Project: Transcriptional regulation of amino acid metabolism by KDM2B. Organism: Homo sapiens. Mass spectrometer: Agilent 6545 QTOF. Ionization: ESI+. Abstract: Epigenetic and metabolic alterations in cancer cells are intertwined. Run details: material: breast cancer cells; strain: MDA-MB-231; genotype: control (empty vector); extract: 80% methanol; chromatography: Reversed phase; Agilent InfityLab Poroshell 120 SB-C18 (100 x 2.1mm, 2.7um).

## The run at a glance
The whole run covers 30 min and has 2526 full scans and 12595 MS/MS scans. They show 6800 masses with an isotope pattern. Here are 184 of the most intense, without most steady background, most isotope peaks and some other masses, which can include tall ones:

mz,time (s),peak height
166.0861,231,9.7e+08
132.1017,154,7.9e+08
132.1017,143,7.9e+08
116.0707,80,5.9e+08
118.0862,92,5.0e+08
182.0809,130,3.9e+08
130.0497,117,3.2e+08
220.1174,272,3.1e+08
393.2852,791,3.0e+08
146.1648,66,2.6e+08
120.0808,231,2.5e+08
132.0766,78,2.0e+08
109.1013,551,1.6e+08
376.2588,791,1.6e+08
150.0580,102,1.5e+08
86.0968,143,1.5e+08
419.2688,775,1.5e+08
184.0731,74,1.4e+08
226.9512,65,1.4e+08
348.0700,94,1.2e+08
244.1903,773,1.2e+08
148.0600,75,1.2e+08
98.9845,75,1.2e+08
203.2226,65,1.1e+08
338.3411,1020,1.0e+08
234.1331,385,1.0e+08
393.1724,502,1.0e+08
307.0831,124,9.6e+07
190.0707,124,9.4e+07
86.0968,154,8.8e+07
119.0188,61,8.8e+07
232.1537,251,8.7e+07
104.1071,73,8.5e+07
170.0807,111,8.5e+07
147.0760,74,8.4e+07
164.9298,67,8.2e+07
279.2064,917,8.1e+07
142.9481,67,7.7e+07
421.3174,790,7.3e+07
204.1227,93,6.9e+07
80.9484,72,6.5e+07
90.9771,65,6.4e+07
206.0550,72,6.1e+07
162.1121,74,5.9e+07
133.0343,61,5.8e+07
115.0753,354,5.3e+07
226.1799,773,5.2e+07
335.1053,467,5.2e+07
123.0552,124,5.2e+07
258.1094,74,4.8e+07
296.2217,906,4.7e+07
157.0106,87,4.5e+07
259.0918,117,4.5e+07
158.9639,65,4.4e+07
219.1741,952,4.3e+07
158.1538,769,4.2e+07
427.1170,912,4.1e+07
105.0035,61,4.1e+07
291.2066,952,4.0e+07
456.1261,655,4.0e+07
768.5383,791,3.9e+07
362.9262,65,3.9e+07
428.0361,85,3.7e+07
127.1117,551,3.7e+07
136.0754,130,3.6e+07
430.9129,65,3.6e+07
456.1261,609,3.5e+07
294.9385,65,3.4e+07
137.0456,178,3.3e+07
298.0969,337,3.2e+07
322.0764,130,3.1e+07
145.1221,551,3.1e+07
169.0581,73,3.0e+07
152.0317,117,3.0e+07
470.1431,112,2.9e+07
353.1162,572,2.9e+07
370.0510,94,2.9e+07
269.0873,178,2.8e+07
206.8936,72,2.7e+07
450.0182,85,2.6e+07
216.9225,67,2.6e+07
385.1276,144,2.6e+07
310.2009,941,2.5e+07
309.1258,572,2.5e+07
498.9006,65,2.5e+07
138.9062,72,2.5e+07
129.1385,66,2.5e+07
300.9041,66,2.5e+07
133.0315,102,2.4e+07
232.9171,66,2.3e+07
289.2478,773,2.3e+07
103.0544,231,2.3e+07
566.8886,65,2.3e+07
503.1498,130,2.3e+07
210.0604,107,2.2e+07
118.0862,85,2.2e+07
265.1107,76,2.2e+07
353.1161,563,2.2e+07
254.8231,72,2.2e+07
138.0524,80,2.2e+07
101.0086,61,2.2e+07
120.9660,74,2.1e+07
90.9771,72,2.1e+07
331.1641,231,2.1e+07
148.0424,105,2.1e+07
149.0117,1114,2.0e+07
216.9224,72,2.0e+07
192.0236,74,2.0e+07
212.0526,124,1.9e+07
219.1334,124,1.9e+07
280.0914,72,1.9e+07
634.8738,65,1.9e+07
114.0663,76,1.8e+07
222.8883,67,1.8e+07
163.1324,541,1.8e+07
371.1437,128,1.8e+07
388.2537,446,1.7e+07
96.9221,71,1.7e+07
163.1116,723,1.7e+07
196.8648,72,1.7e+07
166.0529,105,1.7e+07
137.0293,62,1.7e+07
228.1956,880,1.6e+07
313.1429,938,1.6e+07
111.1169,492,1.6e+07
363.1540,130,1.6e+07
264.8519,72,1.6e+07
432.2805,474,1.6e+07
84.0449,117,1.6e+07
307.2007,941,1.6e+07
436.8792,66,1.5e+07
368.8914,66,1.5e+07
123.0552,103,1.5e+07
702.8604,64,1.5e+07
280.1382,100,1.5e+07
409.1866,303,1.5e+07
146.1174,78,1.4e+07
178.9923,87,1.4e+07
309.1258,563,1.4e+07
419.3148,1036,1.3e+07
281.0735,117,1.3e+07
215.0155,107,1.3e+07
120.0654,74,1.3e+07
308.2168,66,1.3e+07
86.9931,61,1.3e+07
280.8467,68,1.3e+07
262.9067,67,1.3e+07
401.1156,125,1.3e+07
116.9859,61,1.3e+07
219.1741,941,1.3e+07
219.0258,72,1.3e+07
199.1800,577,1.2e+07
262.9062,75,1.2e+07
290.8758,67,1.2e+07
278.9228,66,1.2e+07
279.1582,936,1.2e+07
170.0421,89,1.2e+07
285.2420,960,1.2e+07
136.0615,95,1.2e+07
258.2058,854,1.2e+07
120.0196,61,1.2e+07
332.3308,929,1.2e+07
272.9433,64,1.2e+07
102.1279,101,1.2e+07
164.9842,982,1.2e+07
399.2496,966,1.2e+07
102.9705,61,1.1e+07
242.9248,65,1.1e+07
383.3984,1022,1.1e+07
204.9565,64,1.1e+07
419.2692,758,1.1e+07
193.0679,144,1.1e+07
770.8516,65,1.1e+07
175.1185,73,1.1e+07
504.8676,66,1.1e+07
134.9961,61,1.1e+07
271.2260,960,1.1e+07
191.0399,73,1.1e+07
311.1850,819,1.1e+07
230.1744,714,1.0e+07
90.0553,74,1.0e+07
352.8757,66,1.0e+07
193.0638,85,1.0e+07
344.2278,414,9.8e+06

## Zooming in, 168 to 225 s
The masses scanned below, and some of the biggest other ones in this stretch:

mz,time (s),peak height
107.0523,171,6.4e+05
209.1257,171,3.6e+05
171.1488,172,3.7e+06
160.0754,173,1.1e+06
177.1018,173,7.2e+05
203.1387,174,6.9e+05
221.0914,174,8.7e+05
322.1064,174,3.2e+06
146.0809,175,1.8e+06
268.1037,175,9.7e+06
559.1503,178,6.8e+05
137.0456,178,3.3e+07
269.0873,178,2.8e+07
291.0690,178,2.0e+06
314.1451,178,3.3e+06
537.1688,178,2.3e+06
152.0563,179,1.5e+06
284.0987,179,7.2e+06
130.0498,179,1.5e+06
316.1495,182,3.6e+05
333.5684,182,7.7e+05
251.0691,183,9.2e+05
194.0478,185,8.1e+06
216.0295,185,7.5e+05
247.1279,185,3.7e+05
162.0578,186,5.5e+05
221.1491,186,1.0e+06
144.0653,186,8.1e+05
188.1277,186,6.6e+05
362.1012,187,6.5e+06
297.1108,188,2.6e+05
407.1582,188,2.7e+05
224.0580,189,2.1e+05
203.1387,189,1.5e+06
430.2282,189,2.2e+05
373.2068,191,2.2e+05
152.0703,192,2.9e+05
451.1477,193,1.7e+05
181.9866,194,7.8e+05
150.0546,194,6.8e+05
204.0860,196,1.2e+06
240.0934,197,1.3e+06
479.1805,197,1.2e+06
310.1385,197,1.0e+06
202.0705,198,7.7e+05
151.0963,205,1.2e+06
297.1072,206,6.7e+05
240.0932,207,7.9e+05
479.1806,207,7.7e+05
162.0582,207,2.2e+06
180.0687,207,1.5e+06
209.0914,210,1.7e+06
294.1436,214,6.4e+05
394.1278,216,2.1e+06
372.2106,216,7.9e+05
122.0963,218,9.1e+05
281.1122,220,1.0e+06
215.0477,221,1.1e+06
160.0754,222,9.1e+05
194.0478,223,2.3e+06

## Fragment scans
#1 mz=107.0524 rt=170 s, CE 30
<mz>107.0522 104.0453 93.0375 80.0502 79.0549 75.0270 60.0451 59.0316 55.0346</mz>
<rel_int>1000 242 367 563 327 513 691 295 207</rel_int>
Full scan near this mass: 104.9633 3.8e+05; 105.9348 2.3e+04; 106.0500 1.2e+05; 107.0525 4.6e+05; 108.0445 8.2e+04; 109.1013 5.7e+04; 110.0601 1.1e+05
Tentative composition C4H11OS+. A better scan would help confirm this.

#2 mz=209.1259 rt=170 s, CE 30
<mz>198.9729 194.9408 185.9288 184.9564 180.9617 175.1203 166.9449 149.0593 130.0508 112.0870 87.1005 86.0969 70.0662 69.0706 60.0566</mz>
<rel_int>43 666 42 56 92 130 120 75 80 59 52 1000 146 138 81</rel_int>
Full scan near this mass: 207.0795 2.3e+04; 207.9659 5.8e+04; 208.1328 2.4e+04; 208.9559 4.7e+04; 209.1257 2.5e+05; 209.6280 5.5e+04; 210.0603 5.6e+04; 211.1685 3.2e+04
By mass alone: 86.0969 C5H12N+, 69.0706 C5H9+. Commonly read as 86.0969 (leucine or isoleucine immonium), though other structures fit.

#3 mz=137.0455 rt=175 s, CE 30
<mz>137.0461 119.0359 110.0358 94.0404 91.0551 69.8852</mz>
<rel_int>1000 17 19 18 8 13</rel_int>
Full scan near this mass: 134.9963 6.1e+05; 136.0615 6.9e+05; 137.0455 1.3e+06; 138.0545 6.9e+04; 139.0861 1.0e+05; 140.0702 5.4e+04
Ion formula C5H5N4O+; adduct and structure open.
Peak assignments: 94.0404 C4H4N3+ loss of HNCO | 110.0358 C4H4N3O+ loss of HCN | 119.0359 C5H3N4+ loss of H2O | 137.0461 precursor

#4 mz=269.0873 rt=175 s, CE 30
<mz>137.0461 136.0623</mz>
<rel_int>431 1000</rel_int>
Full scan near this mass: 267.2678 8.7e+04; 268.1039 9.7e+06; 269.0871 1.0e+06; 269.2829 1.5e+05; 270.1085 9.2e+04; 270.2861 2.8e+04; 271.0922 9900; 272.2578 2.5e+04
Ion formula C10H13N4O5+; adduct and structure open. A better scan would help confirm this.

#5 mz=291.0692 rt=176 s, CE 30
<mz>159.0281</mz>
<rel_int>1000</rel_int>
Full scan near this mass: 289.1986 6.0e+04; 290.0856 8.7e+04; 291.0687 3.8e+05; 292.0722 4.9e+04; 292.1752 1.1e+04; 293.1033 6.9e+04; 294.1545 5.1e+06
Comes out with scan 4, and together they fit one molecule, C10H12N4O5, as [M+H]+ there and [M+Na]+ here. [M+Na]+ of C10H12N4O5; a weak lead is Inosine, O=c1nc[nH]c2c1ncn2C1OC(CO)C(O)C1O or something close to it.
Ranked candidates for C10H12N4O5 [M+Na]+: Inosine, O=c1nc[nH]c2c1ncn2C1OC(CO)C(O)C1O: 41% | something else: 59%
Peak assignments: 159.0281 C5H4N4NaO+ loss of C5H8O4

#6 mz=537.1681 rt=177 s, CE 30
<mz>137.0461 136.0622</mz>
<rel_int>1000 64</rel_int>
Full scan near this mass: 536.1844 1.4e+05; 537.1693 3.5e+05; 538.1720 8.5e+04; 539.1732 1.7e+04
Comes out with scan 4, and the two masses fit one molecule, C10H12N4O5, as [M+H]+ there and [2M+H]+ here. The ion is then C20H25N8O10+.
Peak assignments: 136.0622 C5H6N5+ | 137.0461 C5H5N4O+

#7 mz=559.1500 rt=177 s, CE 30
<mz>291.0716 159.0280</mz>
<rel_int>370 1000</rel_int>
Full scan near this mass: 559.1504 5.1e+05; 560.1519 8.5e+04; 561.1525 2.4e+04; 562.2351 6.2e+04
Appears at about the same time as scan 5, and together they fit one molecule, C10H12N4O5, as [M+Na]+ there and [2M+Na]+ here. So this ion is probably C20H24N8NaO10+.
Peak assignments: 159.0280 C5H4N4NaO+

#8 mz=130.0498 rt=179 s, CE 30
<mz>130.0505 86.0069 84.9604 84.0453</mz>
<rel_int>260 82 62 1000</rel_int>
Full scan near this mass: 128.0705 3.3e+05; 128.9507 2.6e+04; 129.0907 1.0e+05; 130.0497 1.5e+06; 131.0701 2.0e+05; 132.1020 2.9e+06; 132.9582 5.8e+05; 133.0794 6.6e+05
Ion formula C5H8NO3+; adduct and structure open. Likely class: Carboxylic acids and derivatives.
Peak assignments: 84.0453 C4H6NO+ loss of CH2O2 | 130.0505 precursor

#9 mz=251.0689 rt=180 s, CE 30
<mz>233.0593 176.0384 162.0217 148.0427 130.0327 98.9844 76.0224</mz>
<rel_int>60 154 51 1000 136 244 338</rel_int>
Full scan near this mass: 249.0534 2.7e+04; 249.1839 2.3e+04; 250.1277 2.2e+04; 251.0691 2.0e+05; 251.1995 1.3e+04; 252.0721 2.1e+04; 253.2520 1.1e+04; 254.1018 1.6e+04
C8H15N2O5S+; most likely C8H14N2O5S as [M+H]+. No structure assigned. Likely class: Carboxylic acids and derivatives.
Ranked candidates for C8H14N2O5S [M+H]+: CC(O)C(=O)NC(CS)C(=O)NCC(=O)O (in silico): 21% | something else: 79%
Peak assignments: 76.0224 C2H6NS+ loss of C6H9NO5 | 130.0327 C5H8NOS+ loss of C3H7NO4 | 148.0427 C5H10NO2S+ loss of C3H5NO3 | 162.0217 C5H8NO3S+ loss of C3H7NO2 | 176.0384 C6H10NO3S+ loss of C2H5NO2 | 233.0593 C8H13N2O4S+ loss of H2O

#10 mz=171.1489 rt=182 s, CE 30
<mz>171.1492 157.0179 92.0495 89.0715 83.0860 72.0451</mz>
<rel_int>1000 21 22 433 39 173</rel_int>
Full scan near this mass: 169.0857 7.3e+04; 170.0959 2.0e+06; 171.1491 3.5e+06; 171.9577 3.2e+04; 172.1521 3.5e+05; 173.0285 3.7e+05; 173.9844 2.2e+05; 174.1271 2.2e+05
Ion formula C9H19N2O+; adduct and structure open.
Peak assignments: 72.0451 C3H6NO+ loss of C6H13N | 83.0860 C6H11+ loss of C3H8N2O | 89.0715 C3H9N2O+ loss of C6H10 | 92.0495 C6H6N+ | 171.1492 precursor

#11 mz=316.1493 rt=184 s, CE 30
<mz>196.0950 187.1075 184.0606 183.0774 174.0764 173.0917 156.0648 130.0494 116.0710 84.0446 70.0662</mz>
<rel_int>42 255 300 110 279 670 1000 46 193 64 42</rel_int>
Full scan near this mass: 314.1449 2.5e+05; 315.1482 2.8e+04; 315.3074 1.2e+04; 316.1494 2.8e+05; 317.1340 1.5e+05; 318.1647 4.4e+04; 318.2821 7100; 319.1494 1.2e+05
C13H22N3O6+; most likely C13H21N3O6 as [M+H]+. No structure assigned. Likely class: Carboxylic acids and derivatives.
Ranked candidates for C13H21N3O6 [M+H]+: CC(NC(CCC(N)=O)C(=O)O)C(=O)N1CCCC1C(=O)O (in silico): 13% | something else: 87%
Peak assignments: 70.0662 C4H8N+ | 84.0446 C4H6NO+ | 116.0710 C5H10NO2+ | 130.0494 C5H8NO3+ loss of C8H14N2O3 | 173.0917 C7H13N2O3+ loss of C6H9NO3 | 174.0764 C7H12NO4+ loss of C6H10N2O2 | 183.0774 C8H11N2O3+ loss of C5H11NO3 | 184.0606 C8H10NO4+ loss of C5H12N2O2 | 187.1075 C8H15N2O3+ loss of C5H7NO3

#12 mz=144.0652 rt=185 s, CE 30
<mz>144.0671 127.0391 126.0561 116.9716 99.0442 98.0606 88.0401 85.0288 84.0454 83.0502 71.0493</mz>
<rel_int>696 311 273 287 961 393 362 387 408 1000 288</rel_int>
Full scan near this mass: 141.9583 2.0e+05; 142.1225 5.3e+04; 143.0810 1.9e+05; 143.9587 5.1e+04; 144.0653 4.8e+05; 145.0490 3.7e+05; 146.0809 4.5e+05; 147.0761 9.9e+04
Ion formula C6H10NO3+; adduct and structure open.
Peak assignments: 71.0493 C4H7O+ loss of C2H3NO2 | 83.0502 C5H7O+ loss of CH3NO2 | 84.0454 C4H6NO+ loss of C2H4O2 | 85.0288 C4H5O2+ loss of C2H5NO | 88.0401 C3H6NO2+ loss of C3H4O | 98.0606 C5H8NO+ loss of CH2O2 | 99.0442 C5H7O2+ loss of CH3NO | 126.0561 C6H8NO2+ loss of H2O | 127.0391 C6H7O3+ loss of NH3 | 144.0671 precursor

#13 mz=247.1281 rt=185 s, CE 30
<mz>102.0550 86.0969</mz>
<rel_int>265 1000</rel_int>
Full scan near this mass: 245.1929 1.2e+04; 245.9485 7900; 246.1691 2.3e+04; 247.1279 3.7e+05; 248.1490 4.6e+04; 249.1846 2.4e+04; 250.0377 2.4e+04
C10H19N2O5+; most likely C10H18N2O5 as [M+H]+. No structure assigned. Likely class: Carboxylic acids and derivatives.
Ranked candidates for C10H18N2O5 [M+H]+: Ile-Asp, CCC(C)C(N)C(=O)NC(CC(=O)O)C(=O)O: 27% | Leu-Asp, CC(C)CC(N)C(=O)NC(CC(=O)O)C(=O)O: 6% | something else: 67%
Peak assignments: 86.0969 C5H12N+ loss of C5H7NO5 | 102.0550 C4H8NO2+ loss of C6H11NO3

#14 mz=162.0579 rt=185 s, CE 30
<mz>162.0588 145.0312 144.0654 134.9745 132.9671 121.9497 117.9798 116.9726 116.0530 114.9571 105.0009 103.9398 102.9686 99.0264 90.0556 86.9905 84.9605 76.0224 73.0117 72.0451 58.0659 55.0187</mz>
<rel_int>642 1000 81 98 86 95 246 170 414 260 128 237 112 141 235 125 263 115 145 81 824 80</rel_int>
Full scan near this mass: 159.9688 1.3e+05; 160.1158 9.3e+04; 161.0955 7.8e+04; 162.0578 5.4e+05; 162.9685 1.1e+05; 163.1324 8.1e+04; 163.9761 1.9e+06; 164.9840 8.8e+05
C6H12NO2S+; most likely C6H11NO2S as [M+H]+. No structure assigned. Likely class: Carboxylic acids and derivatives.
Ranked candidates for C6H11NO2S [M+H]+: 2-ethyl-1,3-thiazolidine-4-carboxylic acid, CCC1NC(C(=O)O)CS1: 20% | CC1(C)NC(C(=O)O)CS1: 14% | something else: 66%
Peak assignments: 55.0187 C3H3O+ loss of C3H9NOS | 58.0659 C3H8N+ loss of C3H4O2S | 72.0451 C3H6NO+ loss of C3H6OS | 73.0117 C3H5S+ loss of C3H7NO2 | 76.0224 C2H6NS+ loss of C4H6O2 | 86.9905 C3H3OS+ loss of C3H9NO | 90.0556 C3H8NO2+ loss of C3H4S | 99.0264 C5H7S+ loss of CH5NO2 | 105.0009 C3H5O2S+ loss of C3H7N | 116.0530 C5H10NS+ loss of CH2O2 | 145.0312 C6H9O2S+ loss of NH3 | 162.0588 precursor

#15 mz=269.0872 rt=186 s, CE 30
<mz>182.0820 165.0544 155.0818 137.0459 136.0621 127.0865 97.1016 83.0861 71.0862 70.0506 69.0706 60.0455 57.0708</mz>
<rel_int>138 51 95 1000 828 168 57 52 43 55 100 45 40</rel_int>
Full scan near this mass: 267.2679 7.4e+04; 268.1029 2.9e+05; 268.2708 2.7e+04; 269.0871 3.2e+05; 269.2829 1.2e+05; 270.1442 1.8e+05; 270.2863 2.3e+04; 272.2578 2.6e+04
Comes out with scan 5, and the two masses fit one molecule, C10H12N4O5, as [M+Na]+ there and [M+H]+ here. That would make the ion C10H13N4O5+.
Ranked candidates for C10H12N4O5 [M+H]+: Inosine, O=c1nc[nH]c2c1ncn2C1OC(CO)C(O)C1O: 40% | Allopurinol riboside, OCC1OC(n2ncc3c(O)ncnc32)C(O)C1O: 14% | something else: 46%
Peak assignments: 57.0708 C4H9+ | 60.0455 C2H6NO+ | 69.0706 C5H9+ | 83.0861 C6H11+ loss of C4H2N4O5 | 97.1016 C7H13+ loss of C3N4O5 | 127.0865 C6H11N2O+ loss of C4H2N2O4 | 137.0459 C5H5N4O+ loss of C5H8O4 | 155.0818 C7H11N2O2+ loss of C3H2N2O3 | 182.0820 C9H12NO3+ loss of CHN3O2

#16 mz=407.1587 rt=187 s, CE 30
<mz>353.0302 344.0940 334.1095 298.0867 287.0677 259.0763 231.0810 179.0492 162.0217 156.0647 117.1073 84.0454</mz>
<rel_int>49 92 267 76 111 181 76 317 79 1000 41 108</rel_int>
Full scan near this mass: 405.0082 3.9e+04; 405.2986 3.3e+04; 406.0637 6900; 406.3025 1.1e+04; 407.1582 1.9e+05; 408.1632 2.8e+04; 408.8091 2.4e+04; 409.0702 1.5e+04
Candidate ion formulas, none certain: C15H27N4O7S+ 0.08.

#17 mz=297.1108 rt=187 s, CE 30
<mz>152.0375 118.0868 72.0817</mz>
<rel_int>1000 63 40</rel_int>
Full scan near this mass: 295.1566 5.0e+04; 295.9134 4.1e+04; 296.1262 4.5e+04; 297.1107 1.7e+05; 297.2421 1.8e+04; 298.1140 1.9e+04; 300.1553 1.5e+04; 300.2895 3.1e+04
C10H21N2O6S+; most likely C10H20N2O6S as [M+H]+. No structure assigned. Likely class: Carboxylic acids and derivatives.
Ranked candidates for C10H20N2O6S [M+H]+: CC(NCCS(=O)(=O)O)C(=O)NC(C(=O)O)C(C)C (in silico): 5% | CC(C)C(NC(=O)CN(C)CCS(=O)(=O)O)C(=O)O (in silico): 5% | something else: 90%
Peak assignments: 72.0817 C4H10N+ | 118.0868 C5H12NO2+ loss of C5H9NO4S | 152.0375 C4H10NO3S+ loss of C6H11NO3

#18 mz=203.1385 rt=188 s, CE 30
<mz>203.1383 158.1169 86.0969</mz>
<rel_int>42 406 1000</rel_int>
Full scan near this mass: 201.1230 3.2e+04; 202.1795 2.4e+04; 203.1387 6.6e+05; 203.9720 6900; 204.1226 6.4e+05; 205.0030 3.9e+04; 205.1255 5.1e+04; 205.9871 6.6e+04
C9H19N2O3+; most likely C9H18N2O3 as [M+H]+. No structure assigned. Likely class: Carboxylic acids and derivatives.
Ranked candidates for C9H18N2O3 [M+H]+: Leu-ala, CC(C)CC(N)C(=O)NC(C)C(=O)O: 22% | H-ile-ala-oh, CCC(C)C(N)C(=O)NC(C)C(=O)O: 6% | something else: 72%
Peak assignments: 86.0969 C5H12N+ loss of C4H7NO3 | 203.1383 precursor

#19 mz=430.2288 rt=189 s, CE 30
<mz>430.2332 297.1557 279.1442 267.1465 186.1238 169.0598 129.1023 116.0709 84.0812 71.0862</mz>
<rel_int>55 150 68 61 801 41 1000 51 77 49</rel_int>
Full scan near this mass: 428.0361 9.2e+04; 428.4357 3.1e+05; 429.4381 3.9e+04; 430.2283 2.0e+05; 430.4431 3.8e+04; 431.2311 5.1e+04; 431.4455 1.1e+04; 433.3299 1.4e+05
C18H32N5O7+; most likely C18H31N5O7 as [M+H]+. No structure assigned.
Ranked candidates for C18H31N5O7 [M+H]+: NCCCCC(NC(=O)CNC(=O)C(N)CCC(=O)O)C(=O)N1CCCC1C(=O)O (in silico): 7% | NCCCCC(N)C(=O)NCC(=O)NC(CCC(=O)O)C(=O)N1CCCC1C(=O)O (in silico): 3% | something else: 90%
Peak assignments: 71.0862 C5H11+ | 84.0812 C5H10N+ | 116.0709 C5H10NO2+ | 129.1023 C6H13N2O+ | 186.1238 C8H16N3O2+ | 267.1465 C12H19N4O3+ loss of C6H13NO4 | 279.1442 C12H23O7+ loss of C6H9N5 | 297.1557 C13H21N4O4+ loss of C5H11NO3 | 430.2332 precursor

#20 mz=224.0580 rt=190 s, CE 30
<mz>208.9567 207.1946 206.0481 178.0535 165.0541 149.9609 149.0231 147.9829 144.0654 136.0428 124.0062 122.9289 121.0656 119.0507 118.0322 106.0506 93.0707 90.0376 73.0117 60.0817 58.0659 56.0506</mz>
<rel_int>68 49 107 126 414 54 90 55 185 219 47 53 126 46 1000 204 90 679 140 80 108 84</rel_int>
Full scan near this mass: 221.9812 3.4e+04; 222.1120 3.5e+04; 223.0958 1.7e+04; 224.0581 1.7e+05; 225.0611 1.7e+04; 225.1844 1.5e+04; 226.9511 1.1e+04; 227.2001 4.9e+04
C7H14NO5S+; most likely C7H13NO5S as [M+H]+. No structure assigned. Likely class: Carboxylic acids and derivatives.
Peak assignments: 56.0506 C3H6N+ loss of C4H8O5S | 58.0659 C3H8N+ loss of C4H6O5S | 60.0817 C3H10N+ loss of C4H4O5S | 73.0117 C3H5S+ loss of C4H9NO5 | 90.0376 C3H8NS+ loss of C4H6O5 | 93.0707 C7H9+ | 106.0506 C3H8NO3+ loss of C4H6O2S | 118.0322 C4H8NOS+ loss of C3H6O4 | 124.0062 C2H6NO3S+ loss of C5H8O2 | 136.0428 C4H10NO2S+ loss of C3H4O3 | 144.0654 C6H10NO3+ loss of CH4O2S | 178.0535 C6H12NO3S+ loss of CH2O2 | 206.0481 C7H12NO4S+ loss of H2O

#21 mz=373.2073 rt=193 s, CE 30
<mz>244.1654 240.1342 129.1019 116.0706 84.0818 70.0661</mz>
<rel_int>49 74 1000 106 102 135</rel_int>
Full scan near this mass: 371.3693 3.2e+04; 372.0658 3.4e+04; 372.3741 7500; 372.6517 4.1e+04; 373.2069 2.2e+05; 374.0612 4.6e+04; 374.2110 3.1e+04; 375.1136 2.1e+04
C16H29N4O6+; most likely C16H28N4O6 as [M+H]+. No structure assigned. Likely class: Carboxylic acids and derivatives.
Ranked candidates for C16H28N4O6 [M+H]+: Glu-Lys-Pro, NCCCCC(NC(=O)C(N)CCC(=O)O)C(=O)N1CCCC1C(=O)O: 9% | CC(=O)NC(CO)C(=O)NC(CCCCN)C(=O)N1CCCC1C(=O)O: 5% | something else: 86%
Peak assignments: 70.0661 C4H8N+ | 84.0818 C5H10N+ | 116.0706 C5H10NO2+ | 129.1019 C6H13N2O+ | 240.1342 C11H18N3O3+ loss of C5H11NO3 | 244.1654 C11H22N3O3+ loss of C5H7NO3

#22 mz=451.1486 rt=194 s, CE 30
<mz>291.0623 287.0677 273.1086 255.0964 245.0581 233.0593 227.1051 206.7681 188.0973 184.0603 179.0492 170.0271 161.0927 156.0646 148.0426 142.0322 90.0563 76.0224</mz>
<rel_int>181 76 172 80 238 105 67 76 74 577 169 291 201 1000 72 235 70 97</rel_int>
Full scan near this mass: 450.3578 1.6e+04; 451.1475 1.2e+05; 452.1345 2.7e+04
Tentative composition C16H27N4O9S+.
Peak assignments: 76.0224 C2H6NS+ | 142.0322 C6H8NOS+ | 148.0426 C5H10NO2S+ | 156.0646 C5H8N4O2+• | 161.0927 C6H13N2O3+ | 170.0271 C7H8NO2S+ | 184.0603 C8H10NO4+ | 233.0593 C8H13N2O4S+ | 255.0964 C15H15N2S+ | 273.1086 C11H17N2O6+ loss of C5H10N2O3S | 287.0677 C14H11N2O5+

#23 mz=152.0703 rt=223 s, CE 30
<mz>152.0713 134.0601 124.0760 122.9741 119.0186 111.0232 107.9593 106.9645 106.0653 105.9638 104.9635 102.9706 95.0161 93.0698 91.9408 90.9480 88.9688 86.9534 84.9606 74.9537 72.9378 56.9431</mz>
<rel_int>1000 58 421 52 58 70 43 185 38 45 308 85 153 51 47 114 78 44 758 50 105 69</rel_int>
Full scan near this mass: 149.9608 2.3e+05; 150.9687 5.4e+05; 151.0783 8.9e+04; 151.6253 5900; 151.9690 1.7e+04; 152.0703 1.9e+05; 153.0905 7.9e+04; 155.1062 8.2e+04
C8H10NO2+; most likely C8H9NO2 as [M+H]+. No structure assigned. Much of the strong signal is not assigned to this ion.

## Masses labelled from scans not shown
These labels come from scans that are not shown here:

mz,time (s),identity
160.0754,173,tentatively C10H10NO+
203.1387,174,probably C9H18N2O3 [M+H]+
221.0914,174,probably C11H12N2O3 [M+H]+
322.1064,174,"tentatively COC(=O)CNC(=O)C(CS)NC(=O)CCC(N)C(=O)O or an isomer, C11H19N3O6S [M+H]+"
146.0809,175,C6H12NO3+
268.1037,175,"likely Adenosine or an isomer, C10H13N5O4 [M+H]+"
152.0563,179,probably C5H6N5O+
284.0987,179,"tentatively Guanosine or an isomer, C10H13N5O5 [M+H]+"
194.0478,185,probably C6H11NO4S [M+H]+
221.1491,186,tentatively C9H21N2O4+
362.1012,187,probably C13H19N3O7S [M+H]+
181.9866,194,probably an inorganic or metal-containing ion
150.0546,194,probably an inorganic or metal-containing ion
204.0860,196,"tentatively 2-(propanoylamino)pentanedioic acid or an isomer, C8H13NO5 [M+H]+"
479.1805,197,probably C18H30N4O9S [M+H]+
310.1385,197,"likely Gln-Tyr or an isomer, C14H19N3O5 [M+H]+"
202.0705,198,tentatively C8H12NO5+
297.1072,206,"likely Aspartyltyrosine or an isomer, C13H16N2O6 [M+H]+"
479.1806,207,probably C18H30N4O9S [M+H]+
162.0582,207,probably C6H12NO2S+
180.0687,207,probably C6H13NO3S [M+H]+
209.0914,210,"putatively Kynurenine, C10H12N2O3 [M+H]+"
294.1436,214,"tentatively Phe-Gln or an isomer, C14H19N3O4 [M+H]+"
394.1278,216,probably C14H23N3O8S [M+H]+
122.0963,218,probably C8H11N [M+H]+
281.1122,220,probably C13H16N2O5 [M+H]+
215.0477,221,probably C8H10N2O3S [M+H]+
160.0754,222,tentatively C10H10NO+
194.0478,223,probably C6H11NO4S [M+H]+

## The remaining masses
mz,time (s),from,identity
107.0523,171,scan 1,tentatively C4H11OS+
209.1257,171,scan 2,unassigned
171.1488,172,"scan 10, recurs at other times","C9H19N2O+ (perhaps background, or a peak's tail)"
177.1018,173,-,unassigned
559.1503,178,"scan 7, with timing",probably [2M+Na]+ of the molecule that gives 291.0690 (tentatively Inosine or an isomer)
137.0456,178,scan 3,C5H5N4O+
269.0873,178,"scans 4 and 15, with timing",probably [M+H]+ of the molecule that gives 291.0690 (tentatively Inosine or an isomer)
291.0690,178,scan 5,"tentatively Inosine or an isomer, C10H12N4O5 [M+Na]+"
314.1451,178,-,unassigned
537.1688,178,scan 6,C20H25N8O10+
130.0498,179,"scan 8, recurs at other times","C5H8NO3+ (perhaps background, or a peak's tail)"
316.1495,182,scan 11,probably C13H21N3O6 [M+H]+
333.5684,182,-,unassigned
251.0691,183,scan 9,probably C8H14N2O5S [M+H]+
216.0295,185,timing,probably [M+Na]+ of the molecule that gives 194.0478 (C6H11NO4S)
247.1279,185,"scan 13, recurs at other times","probably C10H18N2O5 [M+H]+ (perhaps background, or a peak's tail)"
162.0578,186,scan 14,probably C6H11NO2S [M+H]+
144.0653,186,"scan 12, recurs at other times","C6H10NO3+ (perhaps background, or a peak's tail)"
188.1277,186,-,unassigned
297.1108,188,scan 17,probably C10H20N2O6S [M+H]+
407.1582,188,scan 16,unassigned
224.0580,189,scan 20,probably C7H13NO5S [M+H]+
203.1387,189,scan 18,probably C9H18N2O3 [M+H]+
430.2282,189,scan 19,probably C18H31N5O7 [M+H]+
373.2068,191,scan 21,probably C16H28N4O6 [M+H]+
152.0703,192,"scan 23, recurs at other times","probably C8H9NO2 [M+H]+ (the spectrum may be mixed) (perhaps background, or a peak's tail)"
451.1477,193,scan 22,tentatively C16H27N4O9S+
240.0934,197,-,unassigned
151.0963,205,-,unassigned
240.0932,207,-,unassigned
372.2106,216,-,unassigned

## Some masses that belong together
- At 178 s, 3 masses probably come from one molecule, tentatively Inosine or an isomer (C10H12N4O5): 291.0690 [M+Na]+, 269.0873 [M+H]+ and 559.1503 [2M+Na]+.
- At 185 s, 2 masses probably come from one molecule, C6H11NO4S: 194.0478 [M+H]+ and 216.0295 [M+Na]+.